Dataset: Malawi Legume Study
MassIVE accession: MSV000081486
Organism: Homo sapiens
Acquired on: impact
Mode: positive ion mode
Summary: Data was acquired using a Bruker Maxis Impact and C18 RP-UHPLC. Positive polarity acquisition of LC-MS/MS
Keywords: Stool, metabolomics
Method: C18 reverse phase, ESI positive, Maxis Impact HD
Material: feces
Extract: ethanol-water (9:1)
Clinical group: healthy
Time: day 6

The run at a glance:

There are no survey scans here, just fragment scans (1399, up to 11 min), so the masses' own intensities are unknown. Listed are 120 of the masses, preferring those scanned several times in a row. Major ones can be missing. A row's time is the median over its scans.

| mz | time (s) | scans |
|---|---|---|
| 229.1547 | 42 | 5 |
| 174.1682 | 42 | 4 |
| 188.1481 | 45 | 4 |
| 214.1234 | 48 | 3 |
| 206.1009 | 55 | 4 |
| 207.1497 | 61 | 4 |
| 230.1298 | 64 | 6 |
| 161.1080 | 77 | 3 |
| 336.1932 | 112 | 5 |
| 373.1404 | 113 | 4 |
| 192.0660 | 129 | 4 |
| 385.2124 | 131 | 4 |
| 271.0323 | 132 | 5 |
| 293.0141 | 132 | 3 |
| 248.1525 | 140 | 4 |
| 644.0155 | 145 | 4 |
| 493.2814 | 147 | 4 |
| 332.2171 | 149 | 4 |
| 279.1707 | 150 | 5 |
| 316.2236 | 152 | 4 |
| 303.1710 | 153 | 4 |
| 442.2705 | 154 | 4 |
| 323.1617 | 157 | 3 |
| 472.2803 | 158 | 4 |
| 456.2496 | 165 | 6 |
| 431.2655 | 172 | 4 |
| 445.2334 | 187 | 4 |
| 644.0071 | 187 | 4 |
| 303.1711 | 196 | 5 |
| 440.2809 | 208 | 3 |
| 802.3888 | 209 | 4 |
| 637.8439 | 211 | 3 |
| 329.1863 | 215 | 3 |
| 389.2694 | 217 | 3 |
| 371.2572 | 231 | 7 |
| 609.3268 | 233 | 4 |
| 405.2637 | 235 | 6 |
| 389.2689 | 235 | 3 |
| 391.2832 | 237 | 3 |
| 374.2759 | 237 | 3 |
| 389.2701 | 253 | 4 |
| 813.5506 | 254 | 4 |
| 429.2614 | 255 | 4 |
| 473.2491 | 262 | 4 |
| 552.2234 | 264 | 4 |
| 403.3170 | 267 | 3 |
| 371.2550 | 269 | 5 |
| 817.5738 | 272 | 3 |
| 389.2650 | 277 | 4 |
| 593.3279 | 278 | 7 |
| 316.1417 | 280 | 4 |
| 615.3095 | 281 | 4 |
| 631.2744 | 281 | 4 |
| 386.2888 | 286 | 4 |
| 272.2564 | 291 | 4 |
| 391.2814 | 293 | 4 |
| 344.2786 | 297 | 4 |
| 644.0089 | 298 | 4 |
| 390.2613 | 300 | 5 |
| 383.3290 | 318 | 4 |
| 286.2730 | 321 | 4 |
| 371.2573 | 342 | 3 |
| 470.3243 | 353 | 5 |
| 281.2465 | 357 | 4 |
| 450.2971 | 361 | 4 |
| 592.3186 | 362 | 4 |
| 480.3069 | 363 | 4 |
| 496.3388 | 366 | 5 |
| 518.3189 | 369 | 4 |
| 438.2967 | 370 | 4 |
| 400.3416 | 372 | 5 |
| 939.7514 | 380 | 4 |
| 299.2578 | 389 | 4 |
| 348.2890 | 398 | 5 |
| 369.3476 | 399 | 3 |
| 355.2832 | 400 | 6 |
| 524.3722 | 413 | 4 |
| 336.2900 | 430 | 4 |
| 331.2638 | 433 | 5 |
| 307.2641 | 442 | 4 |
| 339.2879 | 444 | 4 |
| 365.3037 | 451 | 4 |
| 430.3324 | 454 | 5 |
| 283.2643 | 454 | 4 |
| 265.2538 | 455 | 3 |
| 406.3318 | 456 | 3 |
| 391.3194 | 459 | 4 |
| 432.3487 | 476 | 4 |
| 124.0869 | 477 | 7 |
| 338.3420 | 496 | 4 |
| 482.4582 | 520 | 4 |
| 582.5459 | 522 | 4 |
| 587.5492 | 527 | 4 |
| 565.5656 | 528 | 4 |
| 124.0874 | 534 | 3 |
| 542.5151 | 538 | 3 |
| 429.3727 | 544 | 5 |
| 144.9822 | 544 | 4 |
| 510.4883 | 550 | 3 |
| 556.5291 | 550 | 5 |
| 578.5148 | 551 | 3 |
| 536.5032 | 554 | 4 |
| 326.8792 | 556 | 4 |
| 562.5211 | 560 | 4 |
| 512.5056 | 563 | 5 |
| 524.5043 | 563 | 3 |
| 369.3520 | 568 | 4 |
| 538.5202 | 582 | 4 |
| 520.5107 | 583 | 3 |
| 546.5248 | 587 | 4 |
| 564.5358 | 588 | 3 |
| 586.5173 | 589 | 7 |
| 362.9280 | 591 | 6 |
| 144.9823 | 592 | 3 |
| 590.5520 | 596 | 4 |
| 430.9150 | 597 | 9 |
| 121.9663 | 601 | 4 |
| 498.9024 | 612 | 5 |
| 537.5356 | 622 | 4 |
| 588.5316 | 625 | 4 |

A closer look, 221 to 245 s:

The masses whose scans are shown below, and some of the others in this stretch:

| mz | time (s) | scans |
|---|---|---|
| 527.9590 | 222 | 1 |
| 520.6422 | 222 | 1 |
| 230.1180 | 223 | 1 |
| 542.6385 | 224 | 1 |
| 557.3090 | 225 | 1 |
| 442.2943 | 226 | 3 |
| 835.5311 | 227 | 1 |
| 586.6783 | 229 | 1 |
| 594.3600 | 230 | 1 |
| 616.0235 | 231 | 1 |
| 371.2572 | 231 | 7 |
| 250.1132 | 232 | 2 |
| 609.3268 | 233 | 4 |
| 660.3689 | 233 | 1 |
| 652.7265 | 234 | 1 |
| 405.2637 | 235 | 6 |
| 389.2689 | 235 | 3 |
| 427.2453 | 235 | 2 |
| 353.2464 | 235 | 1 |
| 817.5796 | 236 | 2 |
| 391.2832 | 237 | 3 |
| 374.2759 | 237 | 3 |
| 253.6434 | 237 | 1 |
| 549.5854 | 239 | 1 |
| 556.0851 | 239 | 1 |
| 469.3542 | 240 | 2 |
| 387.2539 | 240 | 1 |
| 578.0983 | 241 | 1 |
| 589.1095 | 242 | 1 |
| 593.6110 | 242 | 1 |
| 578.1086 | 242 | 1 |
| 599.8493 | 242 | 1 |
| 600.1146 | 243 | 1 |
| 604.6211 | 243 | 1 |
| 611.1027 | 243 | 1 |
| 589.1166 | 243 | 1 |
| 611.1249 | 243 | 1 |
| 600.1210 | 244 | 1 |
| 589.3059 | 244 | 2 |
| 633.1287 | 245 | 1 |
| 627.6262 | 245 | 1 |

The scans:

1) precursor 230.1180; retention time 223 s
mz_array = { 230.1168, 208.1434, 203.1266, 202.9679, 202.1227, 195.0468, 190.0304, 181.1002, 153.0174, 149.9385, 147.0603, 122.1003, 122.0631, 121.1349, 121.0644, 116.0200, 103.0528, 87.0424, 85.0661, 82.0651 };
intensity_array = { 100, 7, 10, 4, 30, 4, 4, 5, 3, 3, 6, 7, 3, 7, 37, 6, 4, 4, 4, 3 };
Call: C14H16NO2+; most likely C14H15NO2 as [M+H]+. No structure assigned.
Fragment ions: 82.0651: C5H8N+; 103.0528: C8H7+; 121.0644: C8H9O+; 202.1227: C13H16NO+; 230.1168: C14H16NO2+ precursor

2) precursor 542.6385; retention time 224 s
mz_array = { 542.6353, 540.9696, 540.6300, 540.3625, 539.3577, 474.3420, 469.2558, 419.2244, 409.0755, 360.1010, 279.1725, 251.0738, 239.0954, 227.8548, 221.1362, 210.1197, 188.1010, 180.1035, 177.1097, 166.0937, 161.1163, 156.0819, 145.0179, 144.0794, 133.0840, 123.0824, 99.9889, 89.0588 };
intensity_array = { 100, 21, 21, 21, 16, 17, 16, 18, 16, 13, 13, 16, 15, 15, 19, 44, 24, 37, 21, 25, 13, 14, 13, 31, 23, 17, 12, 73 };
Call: Low-mass fragments fit 89.0588 C4H9O2+. Often a marker: 89.0588 (polyethylene glycol unit); isomers are possible.

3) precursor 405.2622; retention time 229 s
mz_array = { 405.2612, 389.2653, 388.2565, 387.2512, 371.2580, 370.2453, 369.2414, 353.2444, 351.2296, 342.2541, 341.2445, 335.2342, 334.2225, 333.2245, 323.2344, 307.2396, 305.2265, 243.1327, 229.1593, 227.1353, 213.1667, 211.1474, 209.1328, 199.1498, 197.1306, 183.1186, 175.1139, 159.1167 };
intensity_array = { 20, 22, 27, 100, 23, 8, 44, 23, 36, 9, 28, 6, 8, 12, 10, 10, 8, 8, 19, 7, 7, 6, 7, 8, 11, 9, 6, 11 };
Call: C24H37O5+; most likely C24H36O5 as [M+H]+. No structure assigned. Class: Steroids and steroid derivatives.
Structure candidates for C24H36O5 [M+H]+, most likely first: 7beta-hydroxy-3,12-dioxo-5beta-cholan-24-oate, CC(CCC(=O)O)C1CCC2C3C(O)CC4CC(=O)CCC4(C)C3CC(=O)C12C, p=0.19; 3alpha-Hydroxy-1,7-dioxo-5beta-cholan-24-oic Acid, CC(CCC(=O)O)C1CCC2C3C(=O)CC4CC(O)CC(=O)C4(C)C3CCC12C, p=0.05; 6,7-diketolithocholic acid, CC(CCC(=O)O)C1CCC2C3C(=O)C(=O)C4CC(O)CCC4(C)C3CCC12C, p=0.05; 2beta,3beta-Dihydroxy-6-oxo-5alpha-chol-7-en-24-oic acid, CC(CCC(=O)O)C1CCC2C3=CC(=O)C4CC(O)C(O)CC4(C)C3CCC21C, p=0.03; other, p=0.68
Fragment ions: 159.1167: C12H15+; 197.1306: C15H17+; 209.1328: C16H17+; 211.1474: C16H19+; 229.1593: C16H21O+; 305.2265: C23H29+; 307.2396: C23H31+; 323.2344: C23H31O+; 341.2445: C23H33O2+; 351.2296: C24H31O2+; 369.2414: C24H33O3+; 387.2512: C24H35O4+; 405.2612: C24H37O5+ precursor

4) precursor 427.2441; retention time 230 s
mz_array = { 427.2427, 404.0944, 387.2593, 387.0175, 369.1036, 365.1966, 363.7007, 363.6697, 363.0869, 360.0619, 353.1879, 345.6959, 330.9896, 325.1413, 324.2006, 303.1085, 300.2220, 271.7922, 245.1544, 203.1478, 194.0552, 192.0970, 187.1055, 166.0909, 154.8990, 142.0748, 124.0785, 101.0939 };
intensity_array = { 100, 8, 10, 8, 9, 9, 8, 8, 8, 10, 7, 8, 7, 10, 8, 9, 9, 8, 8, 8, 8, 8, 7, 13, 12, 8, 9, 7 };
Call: Appears at about the same time as scan 3, and the two masses fit one molecule, C24H36O5, as [M+H]+ there and [M+Na]+ here. The ion is then C24H36NaO5+.

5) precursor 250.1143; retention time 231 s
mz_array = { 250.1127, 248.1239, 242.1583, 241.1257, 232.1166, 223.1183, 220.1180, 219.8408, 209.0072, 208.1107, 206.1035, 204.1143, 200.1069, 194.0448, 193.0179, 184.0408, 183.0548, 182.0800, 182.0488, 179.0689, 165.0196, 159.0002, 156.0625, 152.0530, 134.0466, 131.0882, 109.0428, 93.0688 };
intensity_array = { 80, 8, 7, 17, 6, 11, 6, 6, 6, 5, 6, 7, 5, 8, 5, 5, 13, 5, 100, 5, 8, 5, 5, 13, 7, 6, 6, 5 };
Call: Tentative composition C11H16N5S+. This scan alone may not settle the call.
Structure candidates for C11H15N5S [M+H]+, most likely first: N-(3-methylbut-2-enyl)-2-methylsulfanyl-7H-purin-6-amine, CSc1nc(NCC=C(C)C)c2[nH]cnc2n1, p=0.09; 2-cyclopentylsulfanyl-9-methylpurin-6-amine, Cn1cnc2c(N)nc(SC3CCCC3)nc21, p=0.03; other, p=0.88
Fragment ions: 93.0688: C7H9+; 134.0466: C5H4N5+; 152.0530: C8H10NS+; 182.0488: C6H8N5S+; 250.1127: C11H16N5S+ precursor

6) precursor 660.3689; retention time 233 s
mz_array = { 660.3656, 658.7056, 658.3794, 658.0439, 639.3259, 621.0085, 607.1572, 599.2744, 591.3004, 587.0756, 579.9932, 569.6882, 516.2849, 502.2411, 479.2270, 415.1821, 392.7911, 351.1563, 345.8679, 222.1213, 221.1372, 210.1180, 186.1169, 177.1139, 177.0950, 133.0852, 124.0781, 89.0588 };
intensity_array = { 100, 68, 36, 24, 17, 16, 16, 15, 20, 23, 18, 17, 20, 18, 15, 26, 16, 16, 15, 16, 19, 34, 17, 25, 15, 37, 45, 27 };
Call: Tentative composition C32H50N7O8+. This spectrum alone may not be enough to confirm it.

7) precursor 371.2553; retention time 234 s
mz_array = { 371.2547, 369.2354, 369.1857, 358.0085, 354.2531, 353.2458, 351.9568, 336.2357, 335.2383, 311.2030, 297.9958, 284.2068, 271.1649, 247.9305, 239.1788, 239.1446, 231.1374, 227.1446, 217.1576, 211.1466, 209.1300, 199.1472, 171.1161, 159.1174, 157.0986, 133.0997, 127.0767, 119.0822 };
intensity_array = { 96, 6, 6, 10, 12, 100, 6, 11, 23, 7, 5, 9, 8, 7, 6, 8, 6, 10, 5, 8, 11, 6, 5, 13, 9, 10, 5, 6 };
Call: The ion is C24H35O3+. This scan alone may not settle the call.
Fragment ions: 133.0997: C10H13+; 159.1174: C12H15+; 171.1161: C13H15+; 199.1472: C15H19+; 211.1466: C16H19+; 217.1576: C15H21O+; 231.1374: C15H19O2+; 239.1788: C18H23+; 335.2383: C24H31O+; 353.2458: C24H33O2+; 371.2547: C24H35O3+ precursor

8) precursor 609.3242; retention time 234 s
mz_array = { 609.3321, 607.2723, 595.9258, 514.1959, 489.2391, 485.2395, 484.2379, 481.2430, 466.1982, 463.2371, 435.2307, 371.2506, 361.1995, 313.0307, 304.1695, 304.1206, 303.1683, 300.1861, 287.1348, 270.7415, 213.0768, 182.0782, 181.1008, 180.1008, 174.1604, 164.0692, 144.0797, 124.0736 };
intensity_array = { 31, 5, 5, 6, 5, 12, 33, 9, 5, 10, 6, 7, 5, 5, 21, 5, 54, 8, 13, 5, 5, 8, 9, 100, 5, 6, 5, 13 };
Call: Tentative composition C33H45N4O7+. This scan alone may not settle the call.
Fragment ions: 144.0797: C10H10N+; 174.1604: C8H20N3O+; 180.1008: C10H14NO2+; 181.1008: C14H13+; 287.1348: C11H19N4O5+; 303.1683: C17H23N2O3+; 435.2307: C31H31O2+; 463.2371: C31H31N2O2+; 481.2430: C26H33N4O5+; 489.2391: C29H33N2O5+; 609.3321: C33H45N4O7+ precursor

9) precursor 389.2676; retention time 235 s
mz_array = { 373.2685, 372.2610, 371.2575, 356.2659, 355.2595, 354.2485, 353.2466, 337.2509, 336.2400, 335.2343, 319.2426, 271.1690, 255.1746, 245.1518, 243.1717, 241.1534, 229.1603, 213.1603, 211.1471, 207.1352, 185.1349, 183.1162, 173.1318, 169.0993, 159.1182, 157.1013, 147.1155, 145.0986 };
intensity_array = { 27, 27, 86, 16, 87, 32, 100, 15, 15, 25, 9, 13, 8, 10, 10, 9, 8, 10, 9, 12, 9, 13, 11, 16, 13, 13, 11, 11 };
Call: [M+H-2H2O]+ of C24H40O6; a weak lead is 2b-Hydroxycholate, CC(CCC(=O)O)C1CCC2C3C(O)CC4CC(O)C(O)CC4(C)C3CC(O)C12C or something close to it. Class: Steroids and steroid derivatives. This scan alone may not settle the call.
Fragment ions: 147.1155: C11H15+; 157.1013: C12H13+; 173.1318: C13H17+; 183.1162: C14H15+; 211.1471: C16H19+; 245.1518: C16H21O2+; 255.1746: C18H23O+; 271.1690: C18H23O2+; 335.2343: C24H31O+; 353.2466: C24H33O2+; 371.2575: C24H35O3+

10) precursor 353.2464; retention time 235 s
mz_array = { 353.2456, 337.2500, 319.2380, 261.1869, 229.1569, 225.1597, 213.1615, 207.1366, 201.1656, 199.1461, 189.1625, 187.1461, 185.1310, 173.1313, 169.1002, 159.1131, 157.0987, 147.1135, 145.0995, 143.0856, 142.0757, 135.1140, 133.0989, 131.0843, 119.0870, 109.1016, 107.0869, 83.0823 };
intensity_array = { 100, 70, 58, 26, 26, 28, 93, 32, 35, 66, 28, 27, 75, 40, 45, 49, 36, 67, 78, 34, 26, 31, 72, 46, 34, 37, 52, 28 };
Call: Tentative composition C24H33O2+. This ion alone may not settle the call.

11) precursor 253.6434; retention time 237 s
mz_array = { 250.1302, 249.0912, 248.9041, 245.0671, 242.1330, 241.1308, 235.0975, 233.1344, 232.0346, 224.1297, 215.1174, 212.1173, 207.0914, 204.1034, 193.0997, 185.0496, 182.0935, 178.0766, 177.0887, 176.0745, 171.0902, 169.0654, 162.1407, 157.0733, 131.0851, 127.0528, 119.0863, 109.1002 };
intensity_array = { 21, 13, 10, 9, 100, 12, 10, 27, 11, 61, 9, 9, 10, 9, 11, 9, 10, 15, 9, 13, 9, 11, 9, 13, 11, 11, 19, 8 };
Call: Unassigned.

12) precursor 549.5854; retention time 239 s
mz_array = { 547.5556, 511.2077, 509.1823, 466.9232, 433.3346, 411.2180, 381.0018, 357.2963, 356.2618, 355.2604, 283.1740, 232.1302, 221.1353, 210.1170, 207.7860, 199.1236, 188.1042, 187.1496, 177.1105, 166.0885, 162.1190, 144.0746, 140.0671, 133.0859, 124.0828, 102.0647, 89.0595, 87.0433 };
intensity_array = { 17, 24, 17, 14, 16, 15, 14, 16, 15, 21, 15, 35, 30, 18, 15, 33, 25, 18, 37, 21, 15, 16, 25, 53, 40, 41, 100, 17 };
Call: Low-mass fragments fit 102.0647 C3H8N3O+, 89.0595 C4H9O2+, 87.0433 C4H7O2+. Often a marker: 89.0595 (polyethylene glycol unit); isomers are possible.

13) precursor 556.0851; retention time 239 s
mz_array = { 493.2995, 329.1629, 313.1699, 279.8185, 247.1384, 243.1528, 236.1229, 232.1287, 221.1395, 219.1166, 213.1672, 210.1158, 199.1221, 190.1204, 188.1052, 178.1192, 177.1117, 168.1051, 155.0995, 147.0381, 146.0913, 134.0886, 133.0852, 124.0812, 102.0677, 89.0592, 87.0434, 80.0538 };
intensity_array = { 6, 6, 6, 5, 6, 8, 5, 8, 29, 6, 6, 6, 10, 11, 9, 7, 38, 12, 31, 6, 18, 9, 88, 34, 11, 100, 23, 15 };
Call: Low-mass fragments fit 146.0913 C5H12N3O2+, 89.0592 C4H9O2+, 87.0434 C4H7O2+. Often a marker: 89.0592 (polyethylene glycol unit); isomers are possible.

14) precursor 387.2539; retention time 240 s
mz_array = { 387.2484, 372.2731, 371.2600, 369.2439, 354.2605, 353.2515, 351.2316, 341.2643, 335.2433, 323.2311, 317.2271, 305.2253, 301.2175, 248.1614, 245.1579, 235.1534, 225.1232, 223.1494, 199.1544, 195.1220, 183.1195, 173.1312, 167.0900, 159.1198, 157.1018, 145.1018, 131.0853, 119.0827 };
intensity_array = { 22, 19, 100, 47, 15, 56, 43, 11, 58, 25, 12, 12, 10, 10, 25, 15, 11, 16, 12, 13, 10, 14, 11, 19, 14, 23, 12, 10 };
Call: The ion is C24H35O4+. Possibly formed in the source.

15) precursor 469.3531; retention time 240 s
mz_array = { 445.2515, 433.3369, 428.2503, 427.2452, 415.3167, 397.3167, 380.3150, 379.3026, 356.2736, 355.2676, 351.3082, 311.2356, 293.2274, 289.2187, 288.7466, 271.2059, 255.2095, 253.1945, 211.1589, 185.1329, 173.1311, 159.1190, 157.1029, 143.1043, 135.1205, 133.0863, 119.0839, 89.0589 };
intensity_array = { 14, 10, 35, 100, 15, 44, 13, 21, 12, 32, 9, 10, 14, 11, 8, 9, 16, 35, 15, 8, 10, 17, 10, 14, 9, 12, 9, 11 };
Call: Tentative composition C27H49O6+. Much of the strong signal is not assigned to this ion.

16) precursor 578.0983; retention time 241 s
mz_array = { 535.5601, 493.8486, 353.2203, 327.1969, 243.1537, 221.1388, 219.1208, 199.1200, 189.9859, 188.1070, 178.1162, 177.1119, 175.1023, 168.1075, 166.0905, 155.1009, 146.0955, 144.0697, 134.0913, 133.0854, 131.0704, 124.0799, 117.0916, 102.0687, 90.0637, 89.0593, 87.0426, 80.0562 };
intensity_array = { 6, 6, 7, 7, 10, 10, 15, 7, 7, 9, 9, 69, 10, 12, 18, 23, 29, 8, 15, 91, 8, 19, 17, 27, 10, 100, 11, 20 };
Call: Low-mass fragments fit 117.0916 C6H13O2+, 89.0593 C4H9O2+, 87.0426 C4H7O2+. Often a marker: 89.0593 (polyethylene glycol unit); isomers are possible.

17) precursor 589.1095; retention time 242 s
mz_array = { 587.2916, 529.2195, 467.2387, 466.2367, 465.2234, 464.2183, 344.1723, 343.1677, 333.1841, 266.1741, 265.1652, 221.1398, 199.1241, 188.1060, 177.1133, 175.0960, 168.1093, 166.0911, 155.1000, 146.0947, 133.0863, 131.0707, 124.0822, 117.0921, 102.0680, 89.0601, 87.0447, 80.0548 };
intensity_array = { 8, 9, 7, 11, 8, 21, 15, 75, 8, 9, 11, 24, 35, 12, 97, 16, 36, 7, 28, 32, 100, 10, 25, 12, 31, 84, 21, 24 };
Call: Low-mass fragments fit 117.0921 C6H13O2+, 89.0601 C4H9O2+, 87.0447 C4H7O2+. Often a marker: 89.0601 (polyethylene glycol unit); isomers are possible.

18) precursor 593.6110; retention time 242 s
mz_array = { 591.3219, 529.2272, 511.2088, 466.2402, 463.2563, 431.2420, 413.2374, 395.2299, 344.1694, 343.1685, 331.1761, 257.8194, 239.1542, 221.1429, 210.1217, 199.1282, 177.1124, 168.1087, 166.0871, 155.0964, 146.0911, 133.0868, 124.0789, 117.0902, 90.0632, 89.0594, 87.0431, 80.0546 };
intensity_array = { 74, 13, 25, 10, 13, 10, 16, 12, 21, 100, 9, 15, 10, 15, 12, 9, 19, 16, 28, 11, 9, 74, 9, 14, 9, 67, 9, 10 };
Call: Low-mass fragments fit 146.0911 C5H12N3O2+, 89.0594 C4H9O2+, 87.0431 C4H7O2+. Often a marker: 89.0594 (polyethylene glycol unit); isomers are possible.

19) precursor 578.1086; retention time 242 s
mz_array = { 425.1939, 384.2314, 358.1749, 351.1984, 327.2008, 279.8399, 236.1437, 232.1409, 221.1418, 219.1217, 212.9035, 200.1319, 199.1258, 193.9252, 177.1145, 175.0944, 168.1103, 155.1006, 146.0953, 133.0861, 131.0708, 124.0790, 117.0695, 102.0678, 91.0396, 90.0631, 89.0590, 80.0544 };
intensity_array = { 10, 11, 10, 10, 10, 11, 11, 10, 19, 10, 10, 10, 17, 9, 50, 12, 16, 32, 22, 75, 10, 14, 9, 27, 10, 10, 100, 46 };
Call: Low-mass fragments fit 131.0708 C6H11O3+, 117.0695 C9H9+, 89.0590 C4H9O2+. Often a marker: 89.0590 (polyethylene glycol unit); isomers are possible.

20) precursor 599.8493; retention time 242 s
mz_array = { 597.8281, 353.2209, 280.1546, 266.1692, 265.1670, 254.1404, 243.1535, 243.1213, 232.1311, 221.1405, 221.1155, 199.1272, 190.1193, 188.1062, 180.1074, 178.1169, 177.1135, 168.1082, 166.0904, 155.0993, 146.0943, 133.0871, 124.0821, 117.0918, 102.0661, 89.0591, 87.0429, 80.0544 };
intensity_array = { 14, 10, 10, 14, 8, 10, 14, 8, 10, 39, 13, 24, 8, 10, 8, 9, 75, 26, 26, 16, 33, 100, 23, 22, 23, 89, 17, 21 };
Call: Low-mass fragments fit 117.0918 C6H13O2+, 89.0591 C4H9O2+, 87.0429 C4H7O2+. Often a marker: 89.0591 (polyethylene glycol unit); isomers are possible.

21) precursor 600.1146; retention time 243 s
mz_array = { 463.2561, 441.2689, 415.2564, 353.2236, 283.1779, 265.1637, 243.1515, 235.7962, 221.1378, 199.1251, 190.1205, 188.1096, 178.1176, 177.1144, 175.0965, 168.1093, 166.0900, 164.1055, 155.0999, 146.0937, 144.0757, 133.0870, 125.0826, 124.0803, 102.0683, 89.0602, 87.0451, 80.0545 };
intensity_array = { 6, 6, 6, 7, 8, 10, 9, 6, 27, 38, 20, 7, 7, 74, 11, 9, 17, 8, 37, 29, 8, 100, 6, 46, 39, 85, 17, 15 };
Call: Low-mass fragments fit 144.0757 C5H10N3O2+, 89.0602 C4H9O2+, 87.0451 C4H7O2+. Often a marker: 89.0602 (polyethylene glycol unit); isomers are possible.

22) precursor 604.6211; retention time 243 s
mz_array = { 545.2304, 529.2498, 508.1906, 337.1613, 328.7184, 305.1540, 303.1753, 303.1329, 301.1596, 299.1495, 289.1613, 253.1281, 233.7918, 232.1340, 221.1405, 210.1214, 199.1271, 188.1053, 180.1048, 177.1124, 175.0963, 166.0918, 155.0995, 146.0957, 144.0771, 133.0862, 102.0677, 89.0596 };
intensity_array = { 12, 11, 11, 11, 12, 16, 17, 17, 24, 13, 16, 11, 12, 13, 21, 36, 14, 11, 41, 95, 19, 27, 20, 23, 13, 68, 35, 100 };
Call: Low-mass fragments fit 146.0957 C10H12N+, 89.0596 C4H9O2+. Often a marker: 89.0596 (polyethylene glycol unit); isomers are possible.

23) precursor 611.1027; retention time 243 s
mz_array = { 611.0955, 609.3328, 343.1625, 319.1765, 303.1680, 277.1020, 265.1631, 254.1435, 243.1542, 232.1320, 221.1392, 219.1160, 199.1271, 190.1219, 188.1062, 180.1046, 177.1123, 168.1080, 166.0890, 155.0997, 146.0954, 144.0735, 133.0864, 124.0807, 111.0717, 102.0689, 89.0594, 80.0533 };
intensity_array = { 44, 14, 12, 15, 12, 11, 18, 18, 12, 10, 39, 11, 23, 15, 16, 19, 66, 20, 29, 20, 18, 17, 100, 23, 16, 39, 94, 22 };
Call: Low-mass fragments fit 89.0594 C4H9O2+. Often a marker: 89.0594 (polyethylene glycol unit); isomers are possible.

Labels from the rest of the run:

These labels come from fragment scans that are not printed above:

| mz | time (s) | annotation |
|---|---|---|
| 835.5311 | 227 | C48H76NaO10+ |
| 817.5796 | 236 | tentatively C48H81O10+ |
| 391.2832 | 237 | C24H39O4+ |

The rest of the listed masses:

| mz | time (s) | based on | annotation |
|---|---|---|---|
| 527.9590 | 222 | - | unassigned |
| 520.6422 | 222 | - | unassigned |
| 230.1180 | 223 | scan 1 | probably C14H15NO2 [M+H]+ |
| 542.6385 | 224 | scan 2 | unassigned |
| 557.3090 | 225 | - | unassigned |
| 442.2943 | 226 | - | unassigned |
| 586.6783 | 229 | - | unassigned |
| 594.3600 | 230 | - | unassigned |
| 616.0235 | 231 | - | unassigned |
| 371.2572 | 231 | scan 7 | probably C24H35O3+ |
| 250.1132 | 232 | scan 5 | tentatively C11H16N5S+ |
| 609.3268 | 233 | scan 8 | tentatively C33H45N4O7+ |
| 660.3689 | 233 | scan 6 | tentatively C32H50N7O8+ |
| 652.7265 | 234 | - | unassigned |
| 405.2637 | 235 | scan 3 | probably C24H36O5 [M+H]+ |
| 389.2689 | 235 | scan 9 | tentatively 2b-Hydroxycholate or an isomer, C24H40O6 [M+H-2H2O]+ |
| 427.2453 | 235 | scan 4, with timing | probably [M+Na]+ of the molecule that gives 405.2637 (C24H36O5) |
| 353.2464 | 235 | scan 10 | tentatively C24H33O2+ |
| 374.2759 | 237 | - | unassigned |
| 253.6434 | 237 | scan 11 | unassigned |
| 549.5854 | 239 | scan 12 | unassigned |
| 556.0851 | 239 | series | probably an ethoxylated polymer, one of a series 44.026 Da apart in neutral mass |
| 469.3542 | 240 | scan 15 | tentatively C27H49O6+ (the spectrum may be mixed) |
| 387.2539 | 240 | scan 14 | probably C24H35O4+ |
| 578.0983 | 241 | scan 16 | unassigned |
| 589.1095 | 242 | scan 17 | unassigned |
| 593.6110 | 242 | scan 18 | unassigned |
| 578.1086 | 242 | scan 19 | unassigned |
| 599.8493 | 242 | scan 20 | unassigned |
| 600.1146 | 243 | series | probably an ethoxylated polymer, one of a series 44.026 Da apart in neutral mass |
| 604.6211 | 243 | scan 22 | unassigned |
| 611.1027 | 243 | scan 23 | unassigned |
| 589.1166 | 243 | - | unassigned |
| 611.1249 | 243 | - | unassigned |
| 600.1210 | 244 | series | probably an ethoxylated polymer, one of a series 44.026 Da apart in neutral mass |
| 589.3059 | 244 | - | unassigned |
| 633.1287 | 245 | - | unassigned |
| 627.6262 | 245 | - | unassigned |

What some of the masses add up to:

- At 235 s, 2 masses probably come from one molecule, C24H36O5: 405.2637 [M+H]+ and 427.2453 [M+Na]+.